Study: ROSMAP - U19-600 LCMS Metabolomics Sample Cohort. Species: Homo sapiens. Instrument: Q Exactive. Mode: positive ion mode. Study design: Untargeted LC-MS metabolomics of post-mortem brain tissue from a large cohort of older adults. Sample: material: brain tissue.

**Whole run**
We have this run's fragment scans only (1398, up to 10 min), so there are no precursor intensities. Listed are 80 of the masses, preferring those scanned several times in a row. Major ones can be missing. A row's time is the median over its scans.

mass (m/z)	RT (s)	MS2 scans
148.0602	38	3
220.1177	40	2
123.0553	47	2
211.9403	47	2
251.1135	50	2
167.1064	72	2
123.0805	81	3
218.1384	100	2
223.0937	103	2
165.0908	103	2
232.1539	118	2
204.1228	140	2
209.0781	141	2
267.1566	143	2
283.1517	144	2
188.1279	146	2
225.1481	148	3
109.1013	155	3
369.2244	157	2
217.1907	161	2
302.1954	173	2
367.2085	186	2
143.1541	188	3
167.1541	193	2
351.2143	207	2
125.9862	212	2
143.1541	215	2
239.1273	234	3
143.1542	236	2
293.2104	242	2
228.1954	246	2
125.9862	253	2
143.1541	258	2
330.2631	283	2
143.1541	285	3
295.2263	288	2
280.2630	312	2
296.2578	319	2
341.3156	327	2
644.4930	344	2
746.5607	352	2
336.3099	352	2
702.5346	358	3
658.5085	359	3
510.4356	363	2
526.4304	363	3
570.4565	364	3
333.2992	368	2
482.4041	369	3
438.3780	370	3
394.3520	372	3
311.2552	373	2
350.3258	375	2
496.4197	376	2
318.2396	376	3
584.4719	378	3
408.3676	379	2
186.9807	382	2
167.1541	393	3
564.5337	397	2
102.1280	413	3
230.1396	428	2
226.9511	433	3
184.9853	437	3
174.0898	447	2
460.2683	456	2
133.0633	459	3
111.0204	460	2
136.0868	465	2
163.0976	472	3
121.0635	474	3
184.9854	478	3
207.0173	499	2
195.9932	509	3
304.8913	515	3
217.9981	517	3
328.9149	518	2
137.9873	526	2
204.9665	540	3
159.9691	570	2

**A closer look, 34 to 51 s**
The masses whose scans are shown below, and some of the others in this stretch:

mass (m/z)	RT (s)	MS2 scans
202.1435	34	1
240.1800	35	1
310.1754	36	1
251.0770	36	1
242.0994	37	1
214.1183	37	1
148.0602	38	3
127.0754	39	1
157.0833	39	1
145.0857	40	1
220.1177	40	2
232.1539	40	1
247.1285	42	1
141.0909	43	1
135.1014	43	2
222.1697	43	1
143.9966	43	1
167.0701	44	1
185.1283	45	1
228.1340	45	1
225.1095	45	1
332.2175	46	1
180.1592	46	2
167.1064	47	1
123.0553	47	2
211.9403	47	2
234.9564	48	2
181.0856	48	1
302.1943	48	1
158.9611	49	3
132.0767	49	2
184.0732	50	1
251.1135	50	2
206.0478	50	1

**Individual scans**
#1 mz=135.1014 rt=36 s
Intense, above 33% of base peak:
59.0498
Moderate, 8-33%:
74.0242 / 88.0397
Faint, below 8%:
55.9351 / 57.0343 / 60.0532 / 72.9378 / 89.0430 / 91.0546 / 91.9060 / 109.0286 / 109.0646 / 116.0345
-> C6H15O3+; most likely C6H14O3 as [M+H]+. No structure assigned. Confidence 0.97.
Annotated peaks:
59.0498 C3H7O+ (C3H8O2 lost)

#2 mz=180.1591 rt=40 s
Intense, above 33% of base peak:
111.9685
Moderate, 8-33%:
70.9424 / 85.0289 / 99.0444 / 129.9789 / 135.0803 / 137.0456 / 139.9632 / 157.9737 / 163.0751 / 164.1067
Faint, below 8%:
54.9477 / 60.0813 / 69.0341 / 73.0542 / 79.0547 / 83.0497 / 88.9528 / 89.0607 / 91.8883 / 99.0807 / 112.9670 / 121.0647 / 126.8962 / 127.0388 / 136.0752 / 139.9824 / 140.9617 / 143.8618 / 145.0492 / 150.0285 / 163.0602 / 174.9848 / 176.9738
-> Reads as inorganic or metal-containing ion. A better scan would help confirm this. Confidence 0.78.

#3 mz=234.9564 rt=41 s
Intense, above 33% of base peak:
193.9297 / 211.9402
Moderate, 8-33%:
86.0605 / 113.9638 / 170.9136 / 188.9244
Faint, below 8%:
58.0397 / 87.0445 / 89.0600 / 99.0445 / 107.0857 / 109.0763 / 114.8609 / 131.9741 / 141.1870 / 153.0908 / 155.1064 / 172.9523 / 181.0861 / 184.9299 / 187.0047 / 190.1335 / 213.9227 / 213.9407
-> Reads as inorganic or metal-containing ion. Confidence 0.80.

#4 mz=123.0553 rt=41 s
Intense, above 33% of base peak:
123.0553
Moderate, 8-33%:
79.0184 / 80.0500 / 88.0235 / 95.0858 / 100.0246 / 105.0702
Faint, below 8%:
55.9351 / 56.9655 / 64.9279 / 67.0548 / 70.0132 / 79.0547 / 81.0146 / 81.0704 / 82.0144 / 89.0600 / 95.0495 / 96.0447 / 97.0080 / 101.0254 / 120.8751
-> Likely Nicotinamide, NC(=O)c1cccnc1 (C6H6N2O, [M+H]+).

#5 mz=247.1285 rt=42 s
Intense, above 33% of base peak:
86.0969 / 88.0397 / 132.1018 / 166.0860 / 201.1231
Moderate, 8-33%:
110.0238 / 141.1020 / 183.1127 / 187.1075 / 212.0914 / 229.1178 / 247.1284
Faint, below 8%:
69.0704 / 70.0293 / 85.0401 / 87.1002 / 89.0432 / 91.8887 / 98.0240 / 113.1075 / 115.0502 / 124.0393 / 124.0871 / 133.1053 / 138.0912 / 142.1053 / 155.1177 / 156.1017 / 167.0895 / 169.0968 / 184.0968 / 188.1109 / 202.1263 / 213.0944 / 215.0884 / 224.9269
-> C10H19N2O5+; most likely C10H18N2O5 as [M+H]+. No structure assigned. Confidence 0.98.
Annotated peaks:
69.0704 C5H9+
85.0401 C3H5N2O+
86.0969 C5H12N+
88.0397 C3H6NO2+
98.0240 C4H4NO2+
110.0238 C5H4NO2+
113.1075 C6H13N2+
132.1018 C6H14NO2+
141.1020 C7H13N2O+
155.1177 C8H15N2O+ (C2H4O4 lost)
156.1017 C8H14NO2+ (C2H5NO3 lost)
166.0860 C9H12NO2+
183.1127 C9H15N2O2+ (CH2O2 + H2O lost)
184.0968 C9H14NO3+ (CH5NO2 lost)
187.1075 C8H15N2O3+ (C2H4O2 lost)
201.1231 C9H17N2O3+ (CH2O2 lost)
212.0914 C10H14NO4+ (H2O + NH3 lost)
229.1178 C10H17N2O4+ (H2O lost)
247.1284 C10H19N2O5+ precursor

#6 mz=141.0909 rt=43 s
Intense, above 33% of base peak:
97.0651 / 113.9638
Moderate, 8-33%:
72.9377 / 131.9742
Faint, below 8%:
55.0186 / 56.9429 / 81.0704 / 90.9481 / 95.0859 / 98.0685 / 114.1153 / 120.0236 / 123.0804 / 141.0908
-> Composition C8H13O2+; not identified further. Confidence 1.00.
Ranked candidates for C8H12O2 [M+H]+:
ethenyl hex-2-enoate, C=COC(=O)C=CCCC, p=0.23
6-ethenoxyhex-1-en-3-one, C=COCCCC(=O)C=C, p=0.07
CCCC=CC(=O)CC=O (in silico), p=0.05
5-oxooct-6-enal, CC=CC(=O)CCCC=O, p=0.04
ethenyl 4-methylpent-2-enoate, C=COC(=O)C=CC(C)C, p=0.04
something else, p=0.57
Annotated peaks:
55.0186 C3H3O+ (C5H10O lost)
97.0651 C6H9O+ (C2H4O lost)
141.0908 C8H13O2+ precursor

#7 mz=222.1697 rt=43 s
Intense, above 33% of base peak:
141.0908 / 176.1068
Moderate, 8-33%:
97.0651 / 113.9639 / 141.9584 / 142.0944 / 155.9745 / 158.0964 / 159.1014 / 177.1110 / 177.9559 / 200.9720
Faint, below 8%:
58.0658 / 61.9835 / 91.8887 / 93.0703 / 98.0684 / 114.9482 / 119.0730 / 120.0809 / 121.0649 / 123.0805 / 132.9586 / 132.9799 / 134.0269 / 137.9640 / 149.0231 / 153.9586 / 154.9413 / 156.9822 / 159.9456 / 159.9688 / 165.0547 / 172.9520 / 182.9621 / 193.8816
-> C10H24NO4+; most likely C10H20O4 as [M+NH4]+. No structure assigned. Confidence 0.98.
Annotated peaks:
97.0651 C6H9O+
123.0805 C8H11O+
141.0908 C8H13O2+
159.1014 C8H15O3+

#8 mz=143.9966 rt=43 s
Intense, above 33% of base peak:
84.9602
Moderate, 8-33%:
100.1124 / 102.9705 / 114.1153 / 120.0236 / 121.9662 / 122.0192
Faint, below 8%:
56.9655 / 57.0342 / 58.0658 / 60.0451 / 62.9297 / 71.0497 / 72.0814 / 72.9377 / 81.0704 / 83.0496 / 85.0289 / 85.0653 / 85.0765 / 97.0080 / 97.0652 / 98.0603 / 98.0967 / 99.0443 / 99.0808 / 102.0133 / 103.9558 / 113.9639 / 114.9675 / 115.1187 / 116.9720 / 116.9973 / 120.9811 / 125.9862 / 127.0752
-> Reads as inorganic or metal-containing ion. A better scan would help confirm this. Confidence 0.78.

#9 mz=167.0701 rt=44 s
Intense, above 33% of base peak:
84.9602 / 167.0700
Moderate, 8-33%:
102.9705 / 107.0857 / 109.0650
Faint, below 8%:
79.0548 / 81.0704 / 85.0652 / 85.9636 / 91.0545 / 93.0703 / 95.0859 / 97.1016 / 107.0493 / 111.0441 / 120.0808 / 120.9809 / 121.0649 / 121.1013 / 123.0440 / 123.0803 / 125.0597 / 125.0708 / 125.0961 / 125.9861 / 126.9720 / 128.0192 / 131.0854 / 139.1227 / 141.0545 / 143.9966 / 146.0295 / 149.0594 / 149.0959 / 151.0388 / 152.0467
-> C9H11O3+; most likely C9H10O3 as [M+H]+. No structure assigned. Much of the strong signal is not assigned to this ion.

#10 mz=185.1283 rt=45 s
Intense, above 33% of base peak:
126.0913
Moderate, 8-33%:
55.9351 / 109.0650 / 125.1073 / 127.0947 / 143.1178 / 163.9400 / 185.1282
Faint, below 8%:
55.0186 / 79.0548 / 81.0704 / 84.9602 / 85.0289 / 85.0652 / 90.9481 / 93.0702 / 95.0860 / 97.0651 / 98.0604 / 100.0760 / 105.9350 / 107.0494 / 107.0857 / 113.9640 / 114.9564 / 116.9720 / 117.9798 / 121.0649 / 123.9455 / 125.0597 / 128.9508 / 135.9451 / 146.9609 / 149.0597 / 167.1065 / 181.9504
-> C9H17N2O2+; most likely C9H16N2O2 as [M+H]+. No structure assigned. Confidence 0.85.
Ranked candidates for C9H16N2O2 [M+H]+:
N-[3-(2-oxopyrrolidin-1-yl)propyl]acetamide, CC(=O)NCCCN1CCCC1=O, p=0.30
something else, p=0.70
Annotated peaks:
85.0652 C5H9O+
97.0651 C6H9O+ (C3H8N2O lost)
98.0604 C5H8NO+ (C4H9NO lost)
100.0760 C5H10NO+ (C4H7NO lost)
107.0857 C8H11+ (CH6N2O2 lost)
109.0650 C7H9O+ (C2H8N2O lost)
121.0649 C8H9O+
125.1073 C7H13N2+ (C2H4O2 lost)
126.0913 C7H12NO+ (C2H5NO lost)
143.1178 C7H15N2O+ (C2H2O lost)
185.1282 C9H17N2O2+ precursor

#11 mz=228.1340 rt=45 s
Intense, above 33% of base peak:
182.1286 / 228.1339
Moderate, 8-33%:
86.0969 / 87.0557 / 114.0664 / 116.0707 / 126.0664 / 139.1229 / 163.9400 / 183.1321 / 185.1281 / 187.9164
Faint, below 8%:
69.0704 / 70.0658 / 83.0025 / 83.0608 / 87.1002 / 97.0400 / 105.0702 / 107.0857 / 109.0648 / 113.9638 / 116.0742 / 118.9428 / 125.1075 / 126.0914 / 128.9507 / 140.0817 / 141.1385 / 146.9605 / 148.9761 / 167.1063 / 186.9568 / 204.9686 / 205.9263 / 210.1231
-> C10H18N3O3+; most likely C10H17N3O3 as [M+H]+. No structure assigned. Confidence 0.93.
Annotated peaks:
69.0704 C5H9+
83.0608 C4H7N2+
86.0969 C5H12N+
87.0557 C3H7N2O+
97.0400 C4H5N2O+
114.0664 C4H8N3O+
116.0707 C5H10NO2+
126.0664 C5H8N3O+
126.0914 C7H12NO+
139.1229 C8H15N2+ (C2H3NO3 lost)
140.0817 C6H10N3O+ (C4H8O2 lost)
141.1385 C8H17N2+ (C2HNO3 lost)
182.1286 C9H16N3O+ (CH2O2 lost)
185.1281 C9H17N2O2+ (HNCO lost)
228.1339 C10H18N3O3+ precursor

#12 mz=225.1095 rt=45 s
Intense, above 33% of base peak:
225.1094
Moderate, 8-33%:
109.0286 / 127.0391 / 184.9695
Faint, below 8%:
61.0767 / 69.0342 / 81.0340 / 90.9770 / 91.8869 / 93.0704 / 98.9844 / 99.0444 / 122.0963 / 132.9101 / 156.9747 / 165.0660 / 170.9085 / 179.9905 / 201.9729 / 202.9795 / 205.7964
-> C10H18NaO4+; most likely C10H18O4 as [M+Na]+. No structure assigned. This ion alone may not settle the call. Confidence 0.83.
Annotated peaks:
69.0342 C4H5O+
81.0340 C5H5O+
93.0704 C7H9+
99.0444 C5H7O2+
109.0286 C6H5O2+
127.0391 C6H7O3+
225.1094 C10H18NaO4+ precursor

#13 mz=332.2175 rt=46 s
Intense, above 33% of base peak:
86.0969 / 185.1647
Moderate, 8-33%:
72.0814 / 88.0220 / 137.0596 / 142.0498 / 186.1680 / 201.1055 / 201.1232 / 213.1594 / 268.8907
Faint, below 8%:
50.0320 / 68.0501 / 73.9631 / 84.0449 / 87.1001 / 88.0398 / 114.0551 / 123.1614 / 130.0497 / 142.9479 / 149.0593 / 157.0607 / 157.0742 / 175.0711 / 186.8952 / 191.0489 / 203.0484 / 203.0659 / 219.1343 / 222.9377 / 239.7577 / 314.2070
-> C15H30N3O5+; most likely C15H29N3O5 as [M+H]+. No structure assigned. Confidence 0.93.
Ranked candidates for C15H29N3O5 [M+H]+:
Leu-Val-Thr, CC(C)CC(N)C(=O)NC(C(=O)NC(C(=O)O)C(C)O)C(C)C, p=0.08
Ile-Val-Thr, CCC(C)C(N)C(=O)NC(C(=O)NC(C(=O)O)C(C)O)C(C)C, p=0.03
something else, p=0.89
Annotated peaks:
68.0501 C4H6N+
72.0814 C4H10N+
84.0449 C4H6NO+
86.0969 C5H12N+
88.0398 C3H6NO2+
114.0551 C5H8NO2+
130.0497 C5H8NO3+
137.0596 C8H9O2+
142.0498 C6H8NO3+
149.0593 C9H9O2+
175.0711 C6H11N2O4+
185.1647 C10H21N2O+
201.1232 C9H17N2O3+
203.0659 C7H11N2O5+
213.1594 C11H21N2O2+
314.2070 C15H28N3O4+ (H2O lost)

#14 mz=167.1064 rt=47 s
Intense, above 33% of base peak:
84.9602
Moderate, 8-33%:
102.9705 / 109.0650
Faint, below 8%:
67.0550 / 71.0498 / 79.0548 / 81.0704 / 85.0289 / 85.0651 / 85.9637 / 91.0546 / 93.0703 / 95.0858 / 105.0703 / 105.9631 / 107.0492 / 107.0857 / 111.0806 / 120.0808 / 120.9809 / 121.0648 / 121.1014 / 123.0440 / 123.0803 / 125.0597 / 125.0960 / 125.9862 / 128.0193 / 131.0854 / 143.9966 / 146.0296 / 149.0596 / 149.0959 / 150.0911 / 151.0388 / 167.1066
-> C10H15O2+; most likely C10H14O2 as [M+H]+. No structure assigned. Much of the strong signal is not assigned to this ion.

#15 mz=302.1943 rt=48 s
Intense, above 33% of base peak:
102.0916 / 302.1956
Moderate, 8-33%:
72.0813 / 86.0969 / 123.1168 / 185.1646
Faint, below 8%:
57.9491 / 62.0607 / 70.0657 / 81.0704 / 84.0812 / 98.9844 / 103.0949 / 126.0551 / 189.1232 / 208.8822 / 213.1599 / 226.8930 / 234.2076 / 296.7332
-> Ion formula probably C15H28NO5+. Confidence 0.74.
Ranked candidates for C15H27NO5 [M+H]+:
CC1(C)CC(OC(=O)CCC(=O)O)CC(C)(C)N1CCO, p=0.18
CCON1C(C)(C)CC(OC(=O)CCC(=O)O)CC1(C)C, p=0.05
something else, p=0.77
Annotated peaks:
72.0813 C4H10N+
81.0704 C6H9+
84.0812 C5H10N+
86.0969 C5H12N+
102.0916 C5H12NO+
123.1168 C9H15+
126.0551 C6H8NO2+
302.1956 C15H28NO5+ precursor

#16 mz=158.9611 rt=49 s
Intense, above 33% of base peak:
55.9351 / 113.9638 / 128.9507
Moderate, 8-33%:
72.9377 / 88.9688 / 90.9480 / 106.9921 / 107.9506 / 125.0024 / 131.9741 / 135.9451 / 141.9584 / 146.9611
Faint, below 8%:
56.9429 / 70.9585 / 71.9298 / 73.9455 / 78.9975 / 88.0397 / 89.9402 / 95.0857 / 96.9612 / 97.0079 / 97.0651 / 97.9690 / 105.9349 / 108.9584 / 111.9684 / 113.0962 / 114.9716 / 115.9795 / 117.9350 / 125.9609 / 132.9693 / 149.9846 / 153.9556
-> Reads as inorganic or metal-containing ion. Confidence 0.80.

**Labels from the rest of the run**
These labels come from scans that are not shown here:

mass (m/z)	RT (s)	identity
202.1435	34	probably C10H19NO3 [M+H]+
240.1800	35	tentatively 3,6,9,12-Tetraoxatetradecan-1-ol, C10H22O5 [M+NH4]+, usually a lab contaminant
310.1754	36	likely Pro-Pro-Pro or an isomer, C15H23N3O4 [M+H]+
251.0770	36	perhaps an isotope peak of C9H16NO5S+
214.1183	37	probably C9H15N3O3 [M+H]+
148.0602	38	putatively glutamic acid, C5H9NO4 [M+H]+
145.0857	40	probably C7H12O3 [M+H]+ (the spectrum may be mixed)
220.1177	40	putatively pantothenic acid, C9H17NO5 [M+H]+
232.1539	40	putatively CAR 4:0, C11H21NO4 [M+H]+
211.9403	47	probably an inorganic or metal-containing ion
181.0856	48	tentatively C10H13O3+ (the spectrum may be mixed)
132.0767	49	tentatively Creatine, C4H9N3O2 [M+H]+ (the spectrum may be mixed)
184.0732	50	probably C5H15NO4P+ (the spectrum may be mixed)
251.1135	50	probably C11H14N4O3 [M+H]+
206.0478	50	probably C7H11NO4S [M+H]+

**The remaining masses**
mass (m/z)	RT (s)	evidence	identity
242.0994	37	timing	probably [M+Na]+ of the molecule that gives 220.1177 (putatively pantothenic acid)
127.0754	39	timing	probably [M+H-H2O]+ of the molecule that gives 145.0857 (C7H12O3)
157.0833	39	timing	probably [M+Na]+ of the molecule that gives 135.1014 (C6H14O3)
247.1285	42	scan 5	probably C10H18N2O5 [M+H]+
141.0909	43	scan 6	C8H13O2+
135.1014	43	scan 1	probably C6H14O3 [M+H]+
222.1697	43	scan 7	probably C10H20O4 [M+NH4]+
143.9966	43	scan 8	probably an inorganic or metal-containing ion
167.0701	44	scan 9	probably C9H10O3 [M+H]+ (the spectrum may be mixed)
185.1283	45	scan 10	probably C9H16N2O2 [M+H]+
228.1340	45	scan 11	probably C10H17N3O3 [M+H]+
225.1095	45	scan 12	probably C10H18O4 [M+Na]+
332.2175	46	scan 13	probably C15H29N3O5 [M+H]+
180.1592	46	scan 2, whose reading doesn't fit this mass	not assigned
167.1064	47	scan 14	probably C10H14O2 [M+H]+ (the spectrum may be mixed)
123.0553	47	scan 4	likely Nicotinamide, C6H6N2O [M+H]+
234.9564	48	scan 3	probably an inorganic or metal-containing ion
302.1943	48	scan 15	tentatively C15H28NO5+
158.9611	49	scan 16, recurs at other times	probably an inorganic or metal-containing ion (perhaps background, or a peak's tail)

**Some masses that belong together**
- At 40 s, 2 masses probably come from one molecule, C7H12O3: 145.0857 [M+H]+ and 127.0754 [M+H-H2O]+.
- At 40 s, 2 masses probably come from one molecule, putatively pantothenic acid (C9H17NO5): 220.1177 [M+H]+ and 242.0994 [M+Na]+.
- At 43 s, 2 masses probably come from one molecule, C6H14O3: 135.1014 [M+H]+ and 157.0833 [M+Na]+.